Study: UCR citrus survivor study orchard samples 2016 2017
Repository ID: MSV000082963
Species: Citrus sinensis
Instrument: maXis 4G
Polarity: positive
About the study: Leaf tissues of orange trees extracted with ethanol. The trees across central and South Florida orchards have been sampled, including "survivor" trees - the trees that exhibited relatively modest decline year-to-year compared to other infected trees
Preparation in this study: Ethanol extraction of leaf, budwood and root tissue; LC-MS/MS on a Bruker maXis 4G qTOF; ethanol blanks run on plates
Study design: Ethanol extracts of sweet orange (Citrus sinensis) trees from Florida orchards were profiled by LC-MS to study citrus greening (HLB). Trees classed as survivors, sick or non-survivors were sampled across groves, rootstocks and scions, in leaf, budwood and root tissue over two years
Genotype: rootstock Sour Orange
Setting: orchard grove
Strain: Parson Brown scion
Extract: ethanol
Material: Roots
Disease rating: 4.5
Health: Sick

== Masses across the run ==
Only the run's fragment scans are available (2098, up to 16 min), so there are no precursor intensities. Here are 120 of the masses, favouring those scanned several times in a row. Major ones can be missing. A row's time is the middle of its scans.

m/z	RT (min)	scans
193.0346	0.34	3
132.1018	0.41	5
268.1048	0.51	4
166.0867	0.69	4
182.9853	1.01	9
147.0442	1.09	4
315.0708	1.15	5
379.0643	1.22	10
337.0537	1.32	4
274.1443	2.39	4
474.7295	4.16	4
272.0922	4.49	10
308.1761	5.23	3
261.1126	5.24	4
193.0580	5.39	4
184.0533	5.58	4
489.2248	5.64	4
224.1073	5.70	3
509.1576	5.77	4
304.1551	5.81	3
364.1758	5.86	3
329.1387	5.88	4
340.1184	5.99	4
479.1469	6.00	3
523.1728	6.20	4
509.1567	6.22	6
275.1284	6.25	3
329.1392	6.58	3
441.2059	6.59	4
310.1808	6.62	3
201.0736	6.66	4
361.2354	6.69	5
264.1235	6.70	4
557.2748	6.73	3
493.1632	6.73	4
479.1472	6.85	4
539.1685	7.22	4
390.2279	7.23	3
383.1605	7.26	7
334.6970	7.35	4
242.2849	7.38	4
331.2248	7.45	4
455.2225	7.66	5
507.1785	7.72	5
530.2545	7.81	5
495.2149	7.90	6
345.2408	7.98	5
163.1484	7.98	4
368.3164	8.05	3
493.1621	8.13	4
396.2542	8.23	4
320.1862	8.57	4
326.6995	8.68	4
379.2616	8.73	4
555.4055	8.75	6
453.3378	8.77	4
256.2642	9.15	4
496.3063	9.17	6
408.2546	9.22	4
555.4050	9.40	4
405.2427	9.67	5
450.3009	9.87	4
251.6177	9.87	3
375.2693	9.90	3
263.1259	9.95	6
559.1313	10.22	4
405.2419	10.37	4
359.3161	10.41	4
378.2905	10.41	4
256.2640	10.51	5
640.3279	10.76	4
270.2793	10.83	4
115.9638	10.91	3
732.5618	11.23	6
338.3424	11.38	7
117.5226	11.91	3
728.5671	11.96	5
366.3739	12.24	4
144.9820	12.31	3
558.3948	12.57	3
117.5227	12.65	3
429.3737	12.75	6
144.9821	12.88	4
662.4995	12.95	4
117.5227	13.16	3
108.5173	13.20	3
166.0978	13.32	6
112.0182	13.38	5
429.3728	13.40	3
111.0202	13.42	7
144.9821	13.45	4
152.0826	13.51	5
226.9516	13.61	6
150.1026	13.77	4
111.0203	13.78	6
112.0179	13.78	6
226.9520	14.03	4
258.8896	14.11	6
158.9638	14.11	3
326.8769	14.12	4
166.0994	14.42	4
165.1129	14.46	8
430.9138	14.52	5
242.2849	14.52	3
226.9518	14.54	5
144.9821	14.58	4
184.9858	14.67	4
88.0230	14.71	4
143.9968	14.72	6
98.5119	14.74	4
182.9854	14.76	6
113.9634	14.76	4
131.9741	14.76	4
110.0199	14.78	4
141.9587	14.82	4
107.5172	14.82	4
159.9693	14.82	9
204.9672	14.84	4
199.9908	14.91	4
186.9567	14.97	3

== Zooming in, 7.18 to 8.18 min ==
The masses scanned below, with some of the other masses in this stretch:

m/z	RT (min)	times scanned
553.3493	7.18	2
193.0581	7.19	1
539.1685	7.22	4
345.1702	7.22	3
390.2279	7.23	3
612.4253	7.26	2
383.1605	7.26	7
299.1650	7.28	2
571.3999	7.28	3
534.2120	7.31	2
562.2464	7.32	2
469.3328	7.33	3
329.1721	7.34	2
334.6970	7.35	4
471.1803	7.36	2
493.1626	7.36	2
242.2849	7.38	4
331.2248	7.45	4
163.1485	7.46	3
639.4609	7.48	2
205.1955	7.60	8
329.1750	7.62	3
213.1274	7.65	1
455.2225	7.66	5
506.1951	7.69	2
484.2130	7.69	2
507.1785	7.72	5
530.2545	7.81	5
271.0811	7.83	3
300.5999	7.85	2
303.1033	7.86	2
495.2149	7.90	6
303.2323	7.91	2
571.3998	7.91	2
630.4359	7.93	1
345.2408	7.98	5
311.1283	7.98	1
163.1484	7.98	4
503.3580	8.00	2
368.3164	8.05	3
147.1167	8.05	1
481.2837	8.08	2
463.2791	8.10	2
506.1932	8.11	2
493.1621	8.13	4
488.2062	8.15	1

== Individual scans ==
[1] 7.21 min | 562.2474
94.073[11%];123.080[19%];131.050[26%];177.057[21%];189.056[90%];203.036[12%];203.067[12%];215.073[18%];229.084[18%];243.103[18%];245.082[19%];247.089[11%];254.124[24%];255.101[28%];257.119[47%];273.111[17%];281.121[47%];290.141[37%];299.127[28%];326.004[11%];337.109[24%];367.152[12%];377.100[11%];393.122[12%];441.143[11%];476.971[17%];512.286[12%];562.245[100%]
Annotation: Ranked ion formulas (unconfirmed): C29H40NO8S+ 0.18. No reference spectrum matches.

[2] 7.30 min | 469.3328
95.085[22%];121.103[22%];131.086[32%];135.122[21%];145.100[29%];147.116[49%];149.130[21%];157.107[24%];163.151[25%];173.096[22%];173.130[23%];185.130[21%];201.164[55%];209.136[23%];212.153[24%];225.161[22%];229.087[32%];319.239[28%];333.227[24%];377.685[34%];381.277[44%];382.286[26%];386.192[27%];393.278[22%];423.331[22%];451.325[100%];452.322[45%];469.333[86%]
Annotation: Best ion formula, uncertain: C30H45O4+.

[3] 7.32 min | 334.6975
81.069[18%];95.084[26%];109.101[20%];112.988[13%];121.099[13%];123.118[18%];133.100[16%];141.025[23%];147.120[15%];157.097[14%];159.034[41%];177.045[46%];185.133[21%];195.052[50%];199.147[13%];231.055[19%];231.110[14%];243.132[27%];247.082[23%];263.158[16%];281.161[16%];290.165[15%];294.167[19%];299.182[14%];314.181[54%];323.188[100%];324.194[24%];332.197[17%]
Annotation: Low-mass fragments fit 123.118 C9H15+, 109.101 C8H13+. No confident formula. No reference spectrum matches.

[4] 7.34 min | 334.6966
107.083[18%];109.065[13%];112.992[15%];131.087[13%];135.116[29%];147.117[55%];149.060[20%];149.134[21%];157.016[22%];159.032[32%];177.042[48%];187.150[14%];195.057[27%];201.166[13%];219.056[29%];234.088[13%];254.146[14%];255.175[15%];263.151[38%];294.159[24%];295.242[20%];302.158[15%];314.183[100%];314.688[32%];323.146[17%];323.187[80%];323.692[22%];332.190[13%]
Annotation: Mass differences fit HF to 314.688. No confident formula. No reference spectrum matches.

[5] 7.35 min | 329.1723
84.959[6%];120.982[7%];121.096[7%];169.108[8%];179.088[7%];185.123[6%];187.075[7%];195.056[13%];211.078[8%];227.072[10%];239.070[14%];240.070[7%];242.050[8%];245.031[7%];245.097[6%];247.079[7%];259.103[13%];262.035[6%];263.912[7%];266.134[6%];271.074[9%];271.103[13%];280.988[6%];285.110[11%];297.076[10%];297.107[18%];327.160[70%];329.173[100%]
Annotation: Best ion formula, uncertain: C20H25O4+. This scan alone may not settle the call.

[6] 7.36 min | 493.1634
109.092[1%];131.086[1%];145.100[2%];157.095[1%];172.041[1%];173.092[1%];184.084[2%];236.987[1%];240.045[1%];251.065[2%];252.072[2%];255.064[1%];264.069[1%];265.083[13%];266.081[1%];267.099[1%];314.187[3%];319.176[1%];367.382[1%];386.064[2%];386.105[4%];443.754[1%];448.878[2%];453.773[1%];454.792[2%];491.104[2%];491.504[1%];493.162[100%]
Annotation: Best ion formula, uncertain: C29H26NaO6+. Another ion of the same compound would help confirm this.

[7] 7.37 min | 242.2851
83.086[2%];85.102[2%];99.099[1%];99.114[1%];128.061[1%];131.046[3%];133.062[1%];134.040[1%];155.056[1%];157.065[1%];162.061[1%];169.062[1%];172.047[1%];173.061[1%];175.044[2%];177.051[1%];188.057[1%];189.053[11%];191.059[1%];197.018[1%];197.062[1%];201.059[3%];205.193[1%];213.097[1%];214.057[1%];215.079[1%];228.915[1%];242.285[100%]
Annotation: The ion is C16H36N+. This scan alone may not settle the call.

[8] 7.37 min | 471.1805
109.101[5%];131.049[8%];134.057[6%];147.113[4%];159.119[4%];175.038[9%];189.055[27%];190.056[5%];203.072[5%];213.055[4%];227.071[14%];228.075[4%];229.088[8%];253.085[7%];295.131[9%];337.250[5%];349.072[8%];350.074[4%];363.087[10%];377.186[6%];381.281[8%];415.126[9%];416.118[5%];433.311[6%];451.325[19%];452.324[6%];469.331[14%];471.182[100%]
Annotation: C29H27O6+; most likely C29H26O6 as [M+H]+. No structure assigned. This scan alone may not settle the call.
Peak assignments: 109.101 C8H13+ | 131.049 C9H7O+ | 175.038 C10H7O3+ | 189.055 C11H9O3+ | 203.072 C12H11O3+ | 213.055 C13H9O3+ | 227.071 C14H11O3+ | 253.085 C16H13O3+ | 295.131 C19H19O3+ | 349.072 C20H13O6+ | 363.087 C21H15O6+ | 471.182 C29H27O6+ (precursor)

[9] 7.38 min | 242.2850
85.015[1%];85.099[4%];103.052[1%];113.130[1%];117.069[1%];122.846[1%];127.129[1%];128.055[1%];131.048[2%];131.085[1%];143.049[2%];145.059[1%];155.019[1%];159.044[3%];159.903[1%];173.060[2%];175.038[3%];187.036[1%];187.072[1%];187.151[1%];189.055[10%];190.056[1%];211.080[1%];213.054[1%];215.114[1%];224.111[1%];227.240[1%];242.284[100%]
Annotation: The ion is C16H36N+. This scan alone may not settle the call.

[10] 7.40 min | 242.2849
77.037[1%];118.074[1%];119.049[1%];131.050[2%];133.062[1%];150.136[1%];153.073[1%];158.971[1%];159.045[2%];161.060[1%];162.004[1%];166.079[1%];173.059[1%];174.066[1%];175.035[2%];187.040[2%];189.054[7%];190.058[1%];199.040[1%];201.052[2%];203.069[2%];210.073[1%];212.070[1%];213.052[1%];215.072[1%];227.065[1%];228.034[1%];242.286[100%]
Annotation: The ion is C16H36N+. This scan alone may not settle the call.

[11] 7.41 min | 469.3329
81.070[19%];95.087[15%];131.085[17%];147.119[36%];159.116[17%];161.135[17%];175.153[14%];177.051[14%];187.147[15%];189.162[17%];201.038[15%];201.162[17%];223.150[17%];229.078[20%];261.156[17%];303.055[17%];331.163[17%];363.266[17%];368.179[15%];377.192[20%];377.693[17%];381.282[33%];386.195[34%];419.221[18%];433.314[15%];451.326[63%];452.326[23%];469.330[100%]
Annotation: Best ion formula, uncertain: C30H45O4+.

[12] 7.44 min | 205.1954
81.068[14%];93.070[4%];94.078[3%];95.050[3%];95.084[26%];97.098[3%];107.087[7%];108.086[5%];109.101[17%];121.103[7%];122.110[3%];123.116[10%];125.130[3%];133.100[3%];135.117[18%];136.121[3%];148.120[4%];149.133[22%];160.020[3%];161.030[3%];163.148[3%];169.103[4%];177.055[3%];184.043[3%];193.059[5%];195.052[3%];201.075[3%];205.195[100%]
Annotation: The ion is C15H25+.
Peak assignments: 93.070 C7H9+ | 95.084 C7H11+ | 109.101 C8H13+ loss of C7H12 | 123.116 C9H15+ loss of C6H10 | 133.100 C10H13+ loss of C5H12 | 135.117 C10H15+ loss of C5H10 | 149.133 C11H17+ loss of C4H8 | 163.148 C12H19+ loss of C3H6 | 205.195 C15H25+ (precursor)

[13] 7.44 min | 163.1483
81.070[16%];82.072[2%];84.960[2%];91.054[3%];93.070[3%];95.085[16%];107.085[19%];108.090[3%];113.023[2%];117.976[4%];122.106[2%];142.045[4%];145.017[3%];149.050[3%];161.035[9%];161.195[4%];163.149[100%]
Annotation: The ion is C12H19+.
Peak assignments: 81.070 C6H9+ loss of C6H10 | 91.054 C7H7+ loss of C5H12 | 93.070 C7H9+ loss of C5H10 | 95.085 C7H11+ loss of C5H8 | 107.085 C8H11+ loss of C4H8 | 163.149 C12H19+ (precursor)

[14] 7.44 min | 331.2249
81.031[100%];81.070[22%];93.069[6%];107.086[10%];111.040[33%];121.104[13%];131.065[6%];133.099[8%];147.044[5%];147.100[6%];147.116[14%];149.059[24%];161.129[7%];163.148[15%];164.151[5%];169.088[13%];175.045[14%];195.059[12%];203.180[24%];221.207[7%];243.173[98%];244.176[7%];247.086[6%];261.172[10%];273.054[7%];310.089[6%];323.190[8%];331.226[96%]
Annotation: Best ion formula, uncertain: C19H32NaO3+.
Peak assignments: 81.031 C3H6NaO+ | 81.070 C6H9+ | 93.069 C7H9+ | 107.086 C8H11+ | 111.040 C4H8NaO2+ | 147.100 C7H15O3+ | 147.116 C11H15+ | 149.059 C9H9O2+ | 163.148 C12H19+ | 203.180 C15H23+ | 331.226 C19H32NaO3+ (precursor)
Chance of each structure for C19H32O3 [M+Na]+: CC1=CC2C(CC1OC(=O)C(C)C)C(C)CCC2C(C)(C)O, p=22% | none of these, p=78%

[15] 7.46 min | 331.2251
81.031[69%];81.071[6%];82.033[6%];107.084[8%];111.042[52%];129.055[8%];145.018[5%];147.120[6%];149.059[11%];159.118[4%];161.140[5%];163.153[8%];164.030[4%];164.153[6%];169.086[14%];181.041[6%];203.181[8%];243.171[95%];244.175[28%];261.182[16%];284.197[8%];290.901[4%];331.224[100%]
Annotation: Best ion formula, uncertain: C19H32NaO3+.
Peak assignments: 81.031 C3H6NaO+ | 81.071 C6H9+ | 111.042 C4H8NaO2+ | 129.055 C6H9O3+ | 149.059 C9H9O2+ | 159.118 C12H15+ | 169.086 C9H13O3+ | 203.181 C15H23+ | 243.171 C15H24NaO+ loss of C4H8O2 | 261.182 C15H26NaO2+ loss of C4H6O | 331.224 C19H32NaO3+ (precursor)
Chance of each structure for C19H32O3 [M+Na]+: CC1=CC2C(CC1OC(=O)C(C)C)C(C)CCC2C(C)(C)O, p=23% | none of these, p=77%

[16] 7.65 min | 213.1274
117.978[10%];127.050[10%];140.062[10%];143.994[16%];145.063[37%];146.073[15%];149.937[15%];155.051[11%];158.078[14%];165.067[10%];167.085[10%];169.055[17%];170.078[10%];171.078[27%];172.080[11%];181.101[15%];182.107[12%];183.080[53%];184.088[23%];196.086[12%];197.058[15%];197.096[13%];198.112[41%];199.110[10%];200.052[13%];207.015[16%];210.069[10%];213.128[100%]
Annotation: Best ion formula, uncertain: C15H17O+. Much of the strong signal is not assigned to this ion.

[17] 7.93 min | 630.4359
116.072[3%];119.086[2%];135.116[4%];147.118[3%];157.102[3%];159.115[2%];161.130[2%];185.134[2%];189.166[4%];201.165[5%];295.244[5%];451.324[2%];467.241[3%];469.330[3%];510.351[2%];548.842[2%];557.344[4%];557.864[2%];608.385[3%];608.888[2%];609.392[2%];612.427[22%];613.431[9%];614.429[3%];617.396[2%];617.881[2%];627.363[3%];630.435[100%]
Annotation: Mass differences fit H2O to 612.427. Low-mass fragments fit 119.086 C9H11+, 116.072 C5H10NO2+. Ranked ion formulas (unconfirmed): C32H65NNaO7S+ 0.20. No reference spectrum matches.

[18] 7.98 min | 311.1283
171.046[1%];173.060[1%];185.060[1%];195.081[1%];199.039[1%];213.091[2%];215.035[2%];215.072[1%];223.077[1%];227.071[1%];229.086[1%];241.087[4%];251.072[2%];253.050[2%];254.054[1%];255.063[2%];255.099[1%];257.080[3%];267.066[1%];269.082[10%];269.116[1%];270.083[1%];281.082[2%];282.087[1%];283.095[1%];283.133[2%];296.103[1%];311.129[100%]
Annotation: The ion is C19H19O4+.
Peak assignments: 173.060 C11H9O2+ | 185.060 C12H9O2+ | 195.081 C14H11O+ | 199.039 C12H7O3+ | 213.091 C14H13O2+ loss of C5H6O2 | 215.035 C12H7O4+ loss of C7H12 | 223.077 C15H11O2+ loss of C4H8O2 | 227.071 C14H11O3+ loss of C5H8O | 229.086 C14H13O3+ loss of C5H6O | 241.087 C15H13O3+ loss of C4H6O | 251.072 C16H11O3+ loss of C3H8O | 253.050 C15H9O4+ loss of C4H10 | 255.063 C15H11O4+ loss of C4H8 | 255.099 C16H15O3+ loss of C3H4O | 257.080 C15H13O4+ loss of C4H6 | 267.066 C16H11O4+ loss of C3H8 | 269.082 C16H13O4+ loss of C3H6 | 269.116 C17H17O3+ loss of C2H2O | 281.082 C17H13O4+ loss of C2H6 | 283.095 C17H15O4+ loss of C2H4 | 283.133 C18H19O3+ loss of CO | 311.129 C19H19O4+ (precursor)

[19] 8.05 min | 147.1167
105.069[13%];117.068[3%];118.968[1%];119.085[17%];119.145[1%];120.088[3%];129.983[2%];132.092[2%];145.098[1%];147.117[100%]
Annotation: The ion is C11H15+.
Peak assignments: 105.069 C8H9+ loss of C3H6 | 117.068 C9H9+ loss of C2H6 | 119.085 C9H11+ loss of C2H4 | 147.117 C11H15+ (precursor)

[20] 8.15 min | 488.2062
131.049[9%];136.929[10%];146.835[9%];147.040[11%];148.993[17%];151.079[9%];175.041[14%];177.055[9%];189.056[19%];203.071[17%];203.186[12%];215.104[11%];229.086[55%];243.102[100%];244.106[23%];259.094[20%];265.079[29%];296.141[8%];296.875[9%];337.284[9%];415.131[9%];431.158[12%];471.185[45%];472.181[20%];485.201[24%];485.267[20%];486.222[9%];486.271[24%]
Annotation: Best ion formula, uncertain: C29H30NO6+.

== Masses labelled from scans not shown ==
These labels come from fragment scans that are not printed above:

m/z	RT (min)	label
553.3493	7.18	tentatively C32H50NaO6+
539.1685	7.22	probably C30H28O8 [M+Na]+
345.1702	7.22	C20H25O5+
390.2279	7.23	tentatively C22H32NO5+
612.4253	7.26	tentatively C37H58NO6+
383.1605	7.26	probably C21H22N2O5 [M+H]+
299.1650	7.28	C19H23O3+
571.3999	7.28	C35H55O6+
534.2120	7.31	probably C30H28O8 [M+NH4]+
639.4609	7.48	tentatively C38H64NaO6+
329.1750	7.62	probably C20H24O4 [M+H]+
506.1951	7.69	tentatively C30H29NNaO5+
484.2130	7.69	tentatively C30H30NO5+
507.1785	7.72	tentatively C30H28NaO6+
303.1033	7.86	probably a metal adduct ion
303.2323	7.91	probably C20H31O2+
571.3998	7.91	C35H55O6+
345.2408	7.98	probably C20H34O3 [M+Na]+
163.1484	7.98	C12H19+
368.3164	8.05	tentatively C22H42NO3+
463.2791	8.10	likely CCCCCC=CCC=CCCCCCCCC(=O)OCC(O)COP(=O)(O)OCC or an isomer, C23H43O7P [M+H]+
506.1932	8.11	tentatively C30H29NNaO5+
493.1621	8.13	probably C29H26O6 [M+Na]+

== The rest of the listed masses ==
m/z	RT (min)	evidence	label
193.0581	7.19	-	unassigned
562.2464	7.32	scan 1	unassigned
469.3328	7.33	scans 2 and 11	tentatively C30H45O4+
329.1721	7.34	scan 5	tentatively C20H25O4+
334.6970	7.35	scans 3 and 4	unassigned
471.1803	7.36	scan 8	probably C29H26O6 [M+H]+
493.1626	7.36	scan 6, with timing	probably [M+Na]+ of the molecule that gives 471.1803 (C29H26O6)
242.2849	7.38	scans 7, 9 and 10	probably C16H36N+
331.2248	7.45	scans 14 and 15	tentatively C19H32NaO3+
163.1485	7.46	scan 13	C12H19+
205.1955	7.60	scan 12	C15H25+
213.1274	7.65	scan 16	tentatively C15H17O+ (the spectrum may be mixed)
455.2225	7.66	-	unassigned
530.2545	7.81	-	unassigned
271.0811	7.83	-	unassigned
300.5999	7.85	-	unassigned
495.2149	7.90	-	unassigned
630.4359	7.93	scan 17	unassigned
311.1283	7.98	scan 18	C19H19O4+
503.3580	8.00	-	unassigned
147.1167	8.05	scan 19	C11H15+
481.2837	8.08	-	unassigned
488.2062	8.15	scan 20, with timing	probably [M+NH4]+ of the molecule that gives 493.1621 (C29H26O6)

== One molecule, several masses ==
- At 7.36 min, 2 masses probably come from one molecule, C29H26O6: 471.1803 [M+H]+ and 493.1626 [M+Na]+.
- At 8.13 min, 2 masses probably come from one molecule, C29H26O6: 493.1621 [M+Na]+ and 488.2062 [M+NH4]+.